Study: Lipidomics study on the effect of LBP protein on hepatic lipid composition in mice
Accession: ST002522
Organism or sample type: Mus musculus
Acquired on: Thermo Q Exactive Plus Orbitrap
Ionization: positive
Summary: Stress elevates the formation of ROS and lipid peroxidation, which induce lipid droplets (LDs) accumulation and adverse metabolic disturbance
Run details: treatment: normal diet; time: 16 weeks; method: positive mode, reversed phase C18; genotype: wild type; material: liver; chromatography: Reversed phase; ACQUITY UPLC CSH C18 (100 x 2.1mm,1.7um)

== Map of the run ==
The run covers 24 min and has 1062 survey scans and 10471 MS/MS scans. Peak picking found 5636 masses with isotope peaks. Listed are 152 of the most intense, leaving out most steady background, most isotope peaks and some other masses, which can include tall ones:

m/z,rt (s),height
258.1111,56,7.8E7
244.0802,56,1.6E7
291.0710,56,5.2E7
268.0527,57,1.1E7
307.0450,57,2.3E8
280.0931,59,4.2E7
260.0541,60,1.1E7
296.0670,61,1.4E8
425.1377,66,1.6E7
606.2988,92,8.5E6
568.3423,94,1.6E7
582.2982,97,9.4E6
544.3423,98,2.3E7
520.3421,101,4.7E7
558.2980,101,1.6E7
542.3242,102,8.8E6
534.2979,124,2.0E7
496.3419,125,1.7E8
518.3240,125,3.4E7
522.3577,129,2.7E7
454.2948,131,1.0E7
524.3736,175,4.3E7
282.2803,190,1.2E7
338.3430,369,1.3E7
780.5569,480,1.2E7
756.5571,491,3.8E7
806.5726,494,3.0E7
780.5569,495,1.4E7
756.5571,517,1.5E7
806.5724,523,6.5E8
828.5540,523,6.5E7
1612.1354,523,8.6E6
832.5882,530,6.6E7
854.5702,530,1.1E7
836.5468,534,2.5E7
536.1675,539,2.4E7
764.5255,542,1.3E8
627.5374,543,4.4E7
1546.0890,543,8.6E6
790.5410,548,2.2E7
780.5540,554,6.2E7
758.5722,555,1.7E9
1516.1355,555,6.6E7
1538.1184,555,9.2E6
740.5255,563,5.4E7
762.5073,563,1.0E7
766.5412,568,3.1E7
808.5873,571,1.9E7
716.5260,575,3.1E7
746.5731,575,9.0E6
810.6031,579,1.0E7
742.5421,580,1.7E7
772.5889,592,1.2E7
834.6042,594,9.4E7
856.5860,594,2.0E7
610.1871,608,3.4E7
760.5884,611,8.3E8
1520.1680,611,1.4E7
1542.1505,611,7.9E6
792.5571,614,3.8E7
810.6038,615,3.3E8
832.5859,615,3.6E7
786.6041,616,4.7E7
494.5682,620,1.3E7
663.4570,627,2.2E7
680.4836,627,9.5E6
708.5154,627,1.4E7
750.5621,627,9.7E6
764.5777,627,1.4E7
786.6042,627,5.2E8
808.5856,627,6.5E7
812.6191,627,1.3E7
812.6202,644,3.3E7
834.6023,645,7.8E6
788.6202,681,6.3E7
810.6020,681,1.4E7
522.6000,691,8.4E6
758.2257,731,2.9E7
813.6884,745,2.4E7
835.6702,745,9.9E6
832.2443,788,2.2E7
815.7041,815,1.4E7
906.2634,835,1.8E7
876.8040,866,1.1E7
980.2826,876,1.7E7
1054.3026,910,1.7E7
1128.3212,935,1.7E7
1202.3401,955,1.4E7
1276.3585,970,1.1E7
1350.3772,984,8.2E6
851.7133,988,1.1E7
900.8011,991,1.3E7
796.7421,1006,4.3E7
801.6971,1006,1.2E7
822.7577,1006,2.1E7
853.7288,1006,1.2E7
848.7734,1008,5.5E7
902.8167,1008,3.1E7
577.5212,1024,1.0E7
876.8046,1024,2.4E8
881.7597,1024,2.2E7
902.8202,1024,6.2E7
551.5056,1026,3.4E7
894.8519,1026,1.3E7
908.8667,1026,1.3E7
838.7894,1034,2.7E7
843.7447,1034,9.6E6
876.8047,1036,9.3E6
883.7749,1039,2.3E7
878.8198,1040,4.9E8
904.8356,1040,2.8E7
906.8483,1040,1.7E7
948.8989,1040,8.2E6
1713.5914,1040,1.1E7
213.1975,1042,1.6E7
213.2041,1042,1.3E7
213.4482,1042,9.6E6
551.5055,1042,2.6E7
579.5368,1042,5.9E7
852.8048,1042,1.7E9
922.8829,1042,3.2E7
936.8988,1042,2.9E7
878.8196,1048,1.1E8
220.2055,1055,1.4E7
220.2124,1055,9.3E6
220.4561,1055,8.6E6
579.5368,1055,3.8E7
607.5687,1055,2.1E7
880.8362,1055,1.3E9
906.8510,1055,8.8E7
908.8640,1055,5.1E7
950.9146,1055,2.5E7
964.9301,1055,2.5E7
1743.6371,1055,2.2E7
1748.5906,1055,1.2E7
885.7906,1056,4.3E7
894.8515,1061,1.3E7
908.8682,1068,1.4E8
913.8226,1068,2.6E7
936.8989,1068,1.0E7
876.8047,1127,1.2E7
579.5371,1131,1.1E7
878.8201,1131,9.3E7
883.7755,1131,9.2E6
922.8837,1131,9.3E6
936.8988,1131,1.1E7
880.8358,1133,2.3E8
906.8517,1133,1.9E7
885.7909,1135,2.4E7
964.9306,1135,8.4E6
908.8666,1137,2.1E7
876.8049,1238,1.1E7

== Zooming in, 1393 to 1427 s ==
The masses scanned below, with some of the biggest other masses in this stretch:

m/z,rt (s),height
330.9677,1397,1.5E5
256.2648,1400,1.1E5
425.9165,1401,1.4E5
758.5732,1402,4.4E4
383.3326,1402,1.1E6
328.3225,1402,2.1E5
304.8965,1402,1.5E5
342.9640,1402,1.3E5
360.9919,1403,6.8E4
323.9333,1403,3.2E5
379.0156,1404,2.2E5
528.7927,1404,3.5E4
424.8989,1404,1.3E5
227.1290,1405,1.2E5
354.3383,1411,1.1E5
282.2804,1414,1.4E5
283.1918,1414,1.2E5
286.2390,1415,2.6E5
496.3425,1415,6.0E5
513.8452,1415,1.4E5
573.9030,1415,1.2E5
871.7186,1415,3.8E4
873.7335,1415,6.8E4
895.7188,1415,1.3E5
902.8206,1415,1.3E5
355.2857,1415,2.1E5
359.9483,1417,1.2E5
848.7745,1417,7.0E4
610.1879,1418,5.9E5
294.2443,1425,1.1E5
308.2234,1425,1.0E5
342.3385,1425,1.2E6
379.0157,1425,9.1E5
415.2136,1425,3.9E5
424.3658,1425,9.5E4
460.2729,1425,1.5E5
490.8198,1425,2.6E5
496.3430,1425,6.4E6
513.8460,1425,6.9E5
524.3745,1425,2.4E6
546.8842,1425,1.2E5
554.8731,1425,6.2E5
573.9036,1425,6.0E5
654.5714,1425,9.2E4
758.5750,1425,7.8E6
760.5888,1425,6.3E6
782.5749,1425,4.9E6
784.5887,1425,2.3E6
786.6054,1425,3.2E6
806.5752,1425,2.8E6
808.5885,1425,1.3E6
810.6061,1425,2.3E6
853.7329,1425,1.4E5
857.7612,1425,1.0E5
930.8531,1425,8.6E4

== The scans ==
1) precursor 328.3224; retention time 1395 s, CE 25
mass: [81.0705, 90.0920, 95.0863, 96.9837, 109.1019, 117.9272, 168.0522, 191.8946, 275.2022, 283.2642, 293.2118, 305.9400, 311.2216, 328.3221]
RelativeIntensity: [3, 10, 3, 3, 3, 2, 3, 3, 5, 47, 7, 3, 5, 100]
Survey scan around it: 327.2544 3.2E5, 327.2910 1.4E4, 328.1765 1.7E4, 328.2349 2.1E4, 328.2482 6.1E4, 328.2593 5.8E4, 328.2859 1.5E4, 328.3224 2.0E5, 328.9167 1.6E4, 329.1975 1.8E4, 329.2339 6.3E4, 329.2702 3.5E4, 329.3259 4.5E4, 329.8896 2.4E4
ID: The ion is C20H42NO2+.

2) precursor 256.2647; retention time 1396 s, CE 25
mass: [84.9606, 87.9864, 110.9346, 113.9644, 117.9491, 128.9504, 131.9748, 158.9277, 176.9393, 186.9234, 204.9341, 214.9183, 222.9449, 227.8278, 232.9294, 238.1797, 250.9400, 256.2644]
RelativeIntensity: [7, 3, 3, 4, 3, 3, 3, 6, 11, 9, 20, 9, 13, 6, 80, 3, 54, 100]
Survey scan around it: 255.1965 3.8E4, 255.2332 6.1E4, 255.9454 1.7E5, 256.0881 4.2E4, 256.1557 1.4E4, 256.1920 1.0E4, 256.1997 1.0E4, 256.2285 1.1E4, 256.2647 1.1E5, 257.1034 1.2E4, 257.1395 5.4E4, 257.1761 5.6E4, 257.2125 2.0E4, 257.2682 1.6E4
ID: Likely inorganic or metal-containing ion. (p = 0.80) The spectrum may be mixed.

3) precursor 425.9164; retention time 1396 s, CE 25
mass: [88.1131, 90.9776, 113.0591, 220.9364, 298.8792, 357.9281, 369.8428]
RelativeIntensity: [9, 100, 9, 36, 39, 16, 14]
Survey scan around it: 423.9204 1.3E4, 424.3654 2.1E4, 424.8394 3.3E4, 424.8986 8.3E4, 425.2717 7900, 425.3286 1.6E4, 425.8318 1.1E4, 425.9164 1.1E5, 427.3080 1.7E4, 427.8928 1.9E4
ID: Likely inorganic or metal-containing ion. (p = 0.80)

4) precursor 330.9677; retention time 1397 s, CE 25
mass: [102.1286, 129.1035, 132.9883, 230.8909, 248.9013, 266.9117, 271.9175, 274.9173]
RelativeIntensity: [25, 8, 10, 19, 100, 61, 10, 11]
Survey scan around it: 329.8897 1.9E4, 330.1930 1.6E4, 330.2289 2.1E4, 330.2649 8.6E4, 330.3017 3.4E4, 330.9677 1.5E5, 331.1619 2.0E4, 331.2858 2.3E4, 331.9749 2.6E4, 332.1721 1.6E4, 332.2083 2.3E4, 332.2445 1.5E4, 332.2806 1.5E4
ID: Likely inorganic or metal-containing ion. (p = 0.80)

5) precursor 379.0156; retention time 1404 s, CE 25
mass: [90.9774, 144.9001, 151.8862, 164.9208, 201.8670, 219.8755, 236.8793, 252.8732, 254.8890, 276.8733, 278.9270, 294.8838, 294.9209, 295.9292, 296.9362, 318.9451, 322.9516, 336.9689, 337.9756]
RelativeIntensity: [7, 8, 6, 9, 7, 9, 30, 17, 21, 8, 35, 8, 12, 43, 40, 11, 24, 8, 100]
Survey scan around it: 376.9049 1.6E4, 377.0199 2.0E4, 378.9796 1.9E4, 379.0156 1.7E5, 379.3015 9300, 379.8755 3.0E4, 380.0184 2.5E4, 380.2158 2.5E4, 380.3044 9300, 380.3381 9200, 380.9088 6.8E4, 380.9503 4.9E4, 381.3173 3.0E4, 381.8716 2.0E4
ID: Likely inorganic or metal-containing ion. (p = 0.80)

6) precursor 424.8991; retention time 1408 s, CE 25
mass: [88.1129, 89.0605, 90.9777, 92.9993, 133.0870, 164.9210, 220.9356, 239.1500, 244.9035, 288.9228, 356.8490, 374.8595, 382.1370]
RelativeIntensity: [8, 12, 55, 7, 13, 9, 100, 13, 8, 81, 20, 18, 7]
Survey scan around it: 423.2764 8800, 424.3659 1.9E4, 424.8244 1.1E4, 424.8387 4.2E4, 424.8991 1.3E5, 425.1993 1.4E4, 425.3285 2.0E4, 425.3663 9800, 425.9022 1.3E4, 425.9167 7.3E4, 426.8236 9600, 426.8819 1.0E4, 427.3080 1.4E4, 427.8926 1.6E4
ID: Small ions: 133.0870 C6H13O3+, 89.0605 C4H9O2+, 88.1129 C5H14N+.

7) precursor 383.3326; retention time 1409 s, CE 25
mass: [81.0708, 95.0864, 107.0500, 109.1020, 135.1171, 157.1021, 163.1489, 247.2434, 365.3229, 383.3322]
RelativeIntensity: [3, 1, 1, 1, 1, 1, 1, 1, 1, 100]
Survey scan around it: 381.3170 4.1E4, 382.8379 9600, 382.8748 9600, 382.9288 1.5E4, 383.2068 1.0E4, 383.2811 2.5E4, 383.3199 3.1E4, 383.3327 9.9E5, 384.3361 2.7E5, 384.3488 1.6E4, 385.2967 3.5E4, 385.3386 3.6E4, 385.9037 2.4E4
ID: [M+H]+ of C27H42O; best candidate, uncertain: 3,5-cholestadien-7-one, CC(C)CCCC(C)C1CCC2C3C(=O)C=C4C=CCCC4(C)C3CCC12C. (p = 0.51). Class: Steroids and steroid derivatives.
Assigned peaks:
- 81.0708 = C6H9+
- 95.0864 = C7H11+
- 107.0500 = C7H7O+
- 109.1020 = C8H13+
- 135.1171 = C10H15+
- 157.1021 = C12H13+
- 163.1489 = C12H19+
- 247.2434 = C18H31+
- 365.3229 = C27H41+
- 383.3322 = precursor
Possible structures (probability):
- 3,5-cholestadien-7-one, CC(C)CCCC(C)C1CCC2C3C(=O)C=C4C=CCCC4(C)C3CCC12C as [M+H]+: 51%
- CC(C)CCCC(C)C1CCC2C3=CC=C4CC(=O)CCC4(C)C3CCC21C as [M+H]+: 13%
- 7-Oxocholesterol, CC(C)CCCC(C)C1CCC2C3C(=O)C=C4CC(O)CCC4(C)C3CCC12C as [M+H-H2O]+: 4%
- CC(C)CCCC(C)C1CCC2C3C(C=O)=C4C=CCCC4(C)C3CCC12C as [M+H]+: 4%
- other: 28%

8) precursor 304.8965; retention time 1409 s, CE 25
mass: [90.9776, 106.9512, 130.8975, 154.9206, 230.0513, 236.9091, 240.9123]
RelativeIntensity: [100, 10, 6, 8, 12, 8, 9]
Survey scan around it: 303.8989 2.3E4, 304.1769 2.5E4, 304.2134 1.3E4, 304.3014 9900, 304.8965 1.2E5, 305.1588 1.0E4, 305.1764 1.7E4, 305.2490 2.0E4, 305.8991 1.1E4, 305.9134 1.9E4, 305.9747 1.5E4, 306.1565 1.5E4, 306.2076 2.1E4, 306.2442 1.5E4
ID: Likely inorganic or metal-containing ion. This scan alone may not settle the call. (p = 0.78)

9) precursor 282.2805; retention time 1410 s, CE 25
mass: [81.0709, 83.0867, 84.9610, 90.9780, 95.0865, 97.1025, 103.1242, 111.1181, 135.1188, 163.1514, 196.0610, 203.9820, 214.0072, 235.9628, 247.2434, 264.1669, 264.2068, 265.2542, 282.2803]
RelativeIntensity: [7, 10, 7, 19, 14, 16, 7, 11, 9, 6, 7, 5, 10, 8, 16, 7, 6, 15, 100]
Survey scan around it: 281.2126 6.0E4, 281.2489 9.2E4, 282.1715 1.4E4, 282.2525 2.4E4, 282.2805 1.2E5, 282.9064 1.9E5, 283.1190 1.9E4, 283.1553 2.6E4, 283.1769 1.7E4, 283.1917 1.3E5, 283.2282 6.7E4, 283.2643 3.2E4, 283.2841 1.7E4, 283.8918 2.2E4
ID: The ion is C18H36NO+. (p = 0.98).
Assigned peaks:
- 81.0709 = C6H9+
- 83.0867 = C6H11+
- 95.0865 = C7H11+
- 97.1025 = C7H13+
- 111.1181 = C8H15+
- 135.1188 = C10H15+
- 247.2434 = C18H31+
- 265.2542 = C18H33O+
- 282.2803 = precursor

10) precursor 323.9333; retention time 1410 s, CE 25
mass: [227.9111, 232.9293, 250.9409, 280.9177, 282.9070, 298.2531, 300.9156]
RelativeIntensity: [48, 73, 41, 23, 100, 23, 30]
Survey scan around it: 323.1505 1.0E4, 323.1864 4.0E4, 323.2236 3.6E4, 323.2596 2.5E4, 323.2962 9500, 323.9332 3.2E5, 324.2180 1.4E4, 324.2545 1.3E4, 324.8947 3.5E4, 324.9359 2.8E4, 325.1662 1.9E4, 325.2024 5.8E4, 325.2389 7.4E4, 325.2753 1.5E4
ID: Likely inorganic or metal-containing ion. (p = 0.80)

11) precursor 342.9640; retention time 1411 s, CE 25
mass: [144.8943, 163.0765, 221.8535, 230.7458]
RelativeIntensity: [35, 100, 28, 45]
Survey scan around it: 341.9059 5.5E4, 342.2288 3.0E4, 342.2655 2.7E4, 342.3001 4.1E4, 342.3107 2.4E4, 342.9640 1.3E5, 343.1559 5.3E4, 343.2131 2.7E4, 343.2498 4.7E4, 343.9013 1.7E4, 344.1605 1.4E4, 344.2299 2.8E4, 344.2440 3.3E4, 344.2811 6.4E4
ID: Likely inorganic or metal-containing ion. (p = 0.65) The spectrum may be mixed.

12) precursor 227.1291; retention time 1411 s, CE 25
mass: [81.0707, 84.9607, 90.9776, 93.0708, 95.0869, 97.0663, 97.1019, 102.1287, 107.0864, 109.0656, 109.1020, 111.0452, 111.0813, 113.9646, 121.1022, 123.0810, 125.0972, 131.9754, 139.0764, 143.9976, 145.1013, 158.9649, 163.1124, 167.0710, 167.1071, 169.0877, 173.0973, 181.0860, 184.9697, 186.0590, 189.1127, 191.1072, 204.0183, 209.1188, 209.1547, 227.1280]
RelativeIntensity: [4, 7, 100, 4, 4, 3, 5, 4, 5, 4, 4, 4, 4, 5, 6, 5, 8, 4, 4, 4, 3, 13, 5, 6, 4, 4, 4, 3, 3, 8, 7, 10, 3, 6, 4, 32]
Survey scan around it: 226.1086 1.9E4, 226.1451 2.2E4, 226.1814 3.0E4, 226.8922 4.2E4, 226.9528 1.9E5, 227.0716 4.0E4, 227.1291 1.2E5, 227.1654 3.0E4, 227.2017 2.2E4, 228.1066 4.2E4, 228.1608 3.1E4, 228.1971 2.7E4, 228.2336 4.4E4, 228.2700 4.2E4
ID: Tentative composition C12H19O4+. Much of the strong signal is not assigned to this ion. The spectrum may be mixed.

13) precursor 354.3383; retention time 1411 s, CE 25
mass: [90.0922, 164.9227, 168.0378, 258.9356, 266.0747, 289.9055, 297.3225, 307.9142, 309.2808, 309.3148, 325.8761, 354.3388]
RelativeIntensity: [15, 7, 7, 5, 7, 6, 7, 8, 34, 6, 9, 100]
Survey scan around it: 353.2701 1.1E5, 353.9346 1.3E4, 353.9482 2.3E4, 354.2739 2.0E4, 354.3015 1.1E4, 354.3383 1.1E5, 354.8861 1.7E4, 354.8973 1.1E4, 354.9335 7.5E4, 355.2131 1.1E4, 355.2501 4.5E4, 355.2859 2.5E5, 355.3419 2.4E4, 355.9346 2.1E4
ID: The ion is C22H44NO2+. This scan alone may not settle the call.

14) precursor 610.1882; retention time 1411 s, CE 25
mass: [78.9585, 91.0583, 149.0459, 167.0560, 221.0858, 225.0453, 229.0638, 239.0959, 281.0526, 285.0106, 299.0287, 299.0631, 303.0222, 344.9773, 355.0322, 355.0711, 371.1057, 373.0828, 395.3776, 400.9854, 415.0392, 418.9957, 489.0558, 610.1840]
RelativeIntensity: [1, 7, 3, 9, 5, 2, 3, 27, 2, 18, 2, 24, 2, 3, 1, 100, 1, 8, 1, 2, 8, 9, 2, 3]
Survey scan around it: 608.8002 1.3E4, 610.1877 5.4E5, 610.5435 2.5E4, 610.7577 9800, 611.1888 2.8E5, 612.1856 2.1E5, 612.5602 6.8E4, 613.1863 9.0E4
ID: Likely siloxane background ion. (p = 0.95)

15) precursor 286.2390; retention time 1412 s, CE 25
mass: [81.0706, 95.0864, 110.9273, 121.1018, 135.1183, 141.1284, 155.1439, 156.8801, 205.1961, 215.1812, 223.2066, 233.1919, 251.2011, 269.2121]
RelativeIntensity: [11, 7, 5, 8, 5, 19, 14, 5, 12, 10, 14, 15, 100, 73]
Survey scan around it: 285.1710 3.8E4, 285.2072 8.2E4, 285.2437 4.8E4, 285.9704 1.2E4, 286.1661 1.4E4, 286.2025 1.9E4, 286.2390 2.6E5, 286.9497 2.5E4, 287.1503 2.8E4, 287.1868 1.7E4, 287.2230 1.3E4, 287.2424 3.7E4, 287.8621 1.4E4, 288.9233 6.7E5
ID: C16H32NO3+; most likely C16H28O3 as [M+NH4]+. No structure assigned.

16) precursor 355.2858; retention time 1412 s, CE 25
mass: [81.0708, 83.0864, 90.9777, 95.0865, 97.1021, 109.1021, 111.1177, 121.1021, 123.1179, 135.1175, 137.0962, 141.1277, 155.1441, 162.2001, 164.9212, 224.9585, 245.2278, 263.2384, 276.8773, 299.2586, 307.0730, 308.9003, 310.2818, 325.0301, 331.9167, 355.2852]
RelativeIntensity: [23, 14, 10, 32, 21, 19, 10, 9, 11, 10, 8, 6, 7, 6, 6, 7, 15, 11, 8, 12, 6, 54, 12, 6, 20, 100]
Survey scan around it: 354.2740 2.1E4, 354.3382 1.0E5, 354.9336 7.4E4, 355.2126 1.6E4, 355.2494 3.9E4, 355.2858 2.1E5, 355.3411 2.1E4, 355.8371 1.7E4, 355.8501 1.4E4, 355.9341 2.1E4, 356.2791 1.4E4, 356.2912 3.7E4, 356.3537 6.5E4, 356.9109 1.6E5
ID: Small ions: 155.1441 C10H19O+, 135.1175 C10H15+, 123.1179 C9H15+, 121.1021 C9H13+, 111.1177 C8H15+, 109.1021 C8H13+, 97.1021 C7H13+, 95.0865 C7H11+, 83.0864 C6H11+, 81.0708 C6H9+.

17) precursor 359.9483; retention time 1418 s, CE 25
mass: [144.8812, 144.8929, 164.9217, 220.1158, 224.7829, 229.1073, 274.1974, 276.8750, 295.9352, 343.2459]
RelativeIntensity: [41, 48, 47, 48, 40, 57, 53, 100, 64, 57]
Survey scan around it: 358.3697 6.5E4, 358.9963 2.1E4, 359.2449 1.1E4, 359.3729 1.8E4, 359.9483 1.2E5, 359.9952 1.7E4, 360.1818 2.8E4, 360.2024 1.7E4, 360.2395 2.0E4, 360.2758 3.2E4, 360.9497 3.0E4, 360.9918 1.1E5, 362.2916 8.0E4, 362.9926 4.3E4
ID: Likely inorganic or metal-containing ion. (p = 0.65)

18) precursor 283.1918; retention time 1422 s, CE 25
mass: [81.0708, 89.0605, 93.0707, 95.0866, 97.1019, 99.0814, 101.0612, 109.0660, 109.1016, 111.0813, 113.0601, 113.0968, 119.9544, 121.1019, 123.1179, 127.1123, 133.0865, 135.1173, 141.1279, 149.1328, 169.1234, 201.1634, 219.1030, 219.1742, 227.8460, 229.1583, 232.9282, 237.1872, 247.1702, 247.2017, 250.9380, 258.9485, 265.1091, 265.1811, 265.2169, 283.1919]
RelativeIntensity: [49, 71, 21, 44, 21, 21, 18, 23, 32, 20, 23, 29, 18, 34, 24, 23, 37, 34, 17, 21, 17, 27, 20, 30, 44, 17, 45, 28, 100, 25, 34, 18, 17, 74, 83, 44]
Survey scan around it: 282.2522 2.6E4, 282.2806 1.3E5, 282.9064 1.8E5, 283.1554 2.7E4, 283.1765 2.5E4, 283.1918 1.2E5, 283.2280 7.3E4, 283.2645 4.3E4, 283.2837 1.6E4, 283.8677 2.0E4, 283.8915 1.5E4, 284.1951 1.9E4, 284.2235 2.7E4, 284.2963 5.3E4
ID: C16H27O4+; most likely C16H26O4 as [M+H]+. No structure assigned. (p = 0.76) The spectrum may be mixed.
Assigned peaks:
- 81.0708 = C6H9+
- 93.0707 = C7H9+
- 95.0866 = C7H11+
- 97.1019 = C7H13+
- 99.0814 = C6H11O+
- 101.0612 = C5H9O2+
- 109.0660 = C7H9O+
- 109.1016 = C8H13+
- 111.0813 = C7H11O+
- 113.0601 = C6H9O2+
- 113.0968 = C7H13O+
- 121.1019 = C9H13+
- 123.1179 = C9H15+
- 127.1123 = C8H15O+
- 135.1173 = C10H15+
- 141.1279 = C9H17O+
- 149.1328 = C11H17+
- 169.1234 = C10H17O2+
- 237.1872 = C15H25O2+
- 283.1919 = precursor

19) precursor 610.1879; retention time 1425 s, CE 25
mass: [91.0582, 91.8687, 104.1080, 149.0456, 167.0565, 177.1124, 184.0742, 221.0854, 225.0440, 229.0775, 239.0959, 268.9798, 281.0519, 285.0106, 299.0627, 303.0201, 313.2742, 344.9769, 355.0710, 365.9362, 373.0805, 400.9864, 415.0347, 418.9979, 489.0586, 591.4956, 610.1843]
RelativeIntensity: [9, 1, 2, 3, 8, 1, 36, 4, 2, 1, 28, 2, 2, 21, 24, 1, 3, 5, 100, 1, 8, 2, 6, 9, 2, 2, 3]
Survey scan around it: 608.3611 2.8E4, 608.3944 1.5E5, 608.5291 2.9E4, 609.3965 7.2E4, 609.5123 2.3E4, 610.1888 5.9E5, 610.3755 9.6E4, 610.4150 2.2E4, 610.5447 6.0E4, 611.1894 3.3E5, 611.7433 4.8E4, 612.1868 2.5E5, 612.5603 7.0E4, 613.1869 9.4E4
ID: Likely siloxane background ion. (p = 0.95)

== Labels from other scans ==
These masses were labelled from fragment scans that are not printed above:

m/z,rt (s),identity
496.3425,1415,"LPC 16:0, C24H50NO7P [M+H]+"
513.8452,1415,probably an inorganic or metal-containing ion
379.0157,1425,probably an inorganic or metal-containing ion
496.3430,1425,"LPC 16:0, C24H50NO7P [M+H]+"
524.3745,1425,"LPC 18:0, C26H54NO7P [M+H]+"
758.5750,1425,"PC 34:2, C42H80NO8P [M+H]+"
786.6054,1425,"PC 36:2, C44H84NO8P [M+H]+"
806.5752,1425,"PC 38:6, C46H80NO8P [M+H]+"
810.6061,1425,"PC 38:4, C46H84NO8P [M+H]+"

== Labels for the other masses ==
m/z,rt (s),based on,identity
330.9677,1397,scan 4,probably an inorganic or metal-containing ion
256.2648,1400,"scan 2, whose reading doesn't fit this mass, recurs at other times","unknown (perhaps background, or a peak's tail)"
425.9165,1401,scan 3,probably an inorganic or metal-containing ion
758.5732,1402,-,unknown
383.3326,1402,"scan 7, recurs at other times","tentatively 3,5-cholestadien-7-one, C27H42O [M+H]+ (perhaps background, or a peak's tail)"
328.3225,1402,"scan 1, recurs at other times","probably C20H42NO2+ (perhaps background, or a peak's tail)"
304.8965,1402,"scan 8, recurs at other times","probably an inorganic or metal-containing ion (perhaps background, or a peak's tail)"
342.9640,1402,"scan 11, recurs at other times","probably an inorganic or metal-containing ion (perhaps background, or a peak's tail)"
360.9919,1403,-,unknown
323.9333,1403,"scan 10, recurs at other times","probably an inorganic or metal-containing ion (perhaps background, or a peak's tail)"
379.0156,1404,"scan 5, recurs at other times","probably an inorganic or metal-containing ion (perhaps background, or a peak's tail)"
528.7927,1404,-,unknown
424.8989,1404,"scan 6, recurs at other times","unknown (perhaps background, or a peak's tail)"
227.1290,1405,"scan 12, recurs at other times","tentatively C12H19O4+ (the spectrum may be mixed) (perhaps background, or a peak's tail)"
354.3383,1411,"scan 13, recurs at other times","probably C22H44NO2+ (perhaps background, or a peak's tail)"
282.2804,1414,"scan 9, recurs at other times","C18H36NO+ (perhaps background, or a peak's tail)"
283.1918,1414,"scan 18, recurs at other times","probably C16H26O4 [M+H]+ (the spectrum may be mixed) (perhaps background, or a peak's tail)"
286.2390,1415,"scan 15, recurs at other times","probably C16H28O3 [M+NH4]+ (perhaps background, or a peak's tail)"
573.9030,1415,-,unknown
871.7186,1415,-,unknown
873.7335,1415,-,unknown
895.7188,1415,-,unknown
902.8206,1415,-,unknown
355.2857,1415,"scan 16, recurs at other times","unknown (perhaps background, or a peak's tail)"
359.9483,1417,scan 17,probably an inorganic or metal-containing ion
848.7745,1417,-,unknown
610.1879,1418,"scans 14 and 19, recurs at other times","probably a siloxane background ion (perhaps background, or a peak's tail)"
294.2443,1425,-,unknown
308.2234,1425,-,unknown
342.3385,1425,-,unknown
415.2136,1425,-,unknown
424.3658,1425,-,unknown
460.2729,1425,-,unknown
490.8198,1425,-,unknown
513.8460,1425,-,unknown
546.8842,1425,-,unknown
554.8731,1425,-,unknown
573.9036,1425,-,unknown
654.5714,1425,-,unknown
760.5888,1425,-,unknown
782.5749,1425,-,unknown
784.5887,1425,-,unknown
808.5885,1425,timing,probably [M+Na]+ of the molecule that gives 786.6054 (PC 36:2)
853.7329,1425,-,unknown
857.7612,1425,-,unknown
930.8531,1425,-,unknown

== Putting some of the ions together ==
- At 1425 s, 2 masses probably come from one molecule, PC 36:2 (C44H84NO8P): 786.6054 [M+H]+ and 808.5885 [M+Na]+.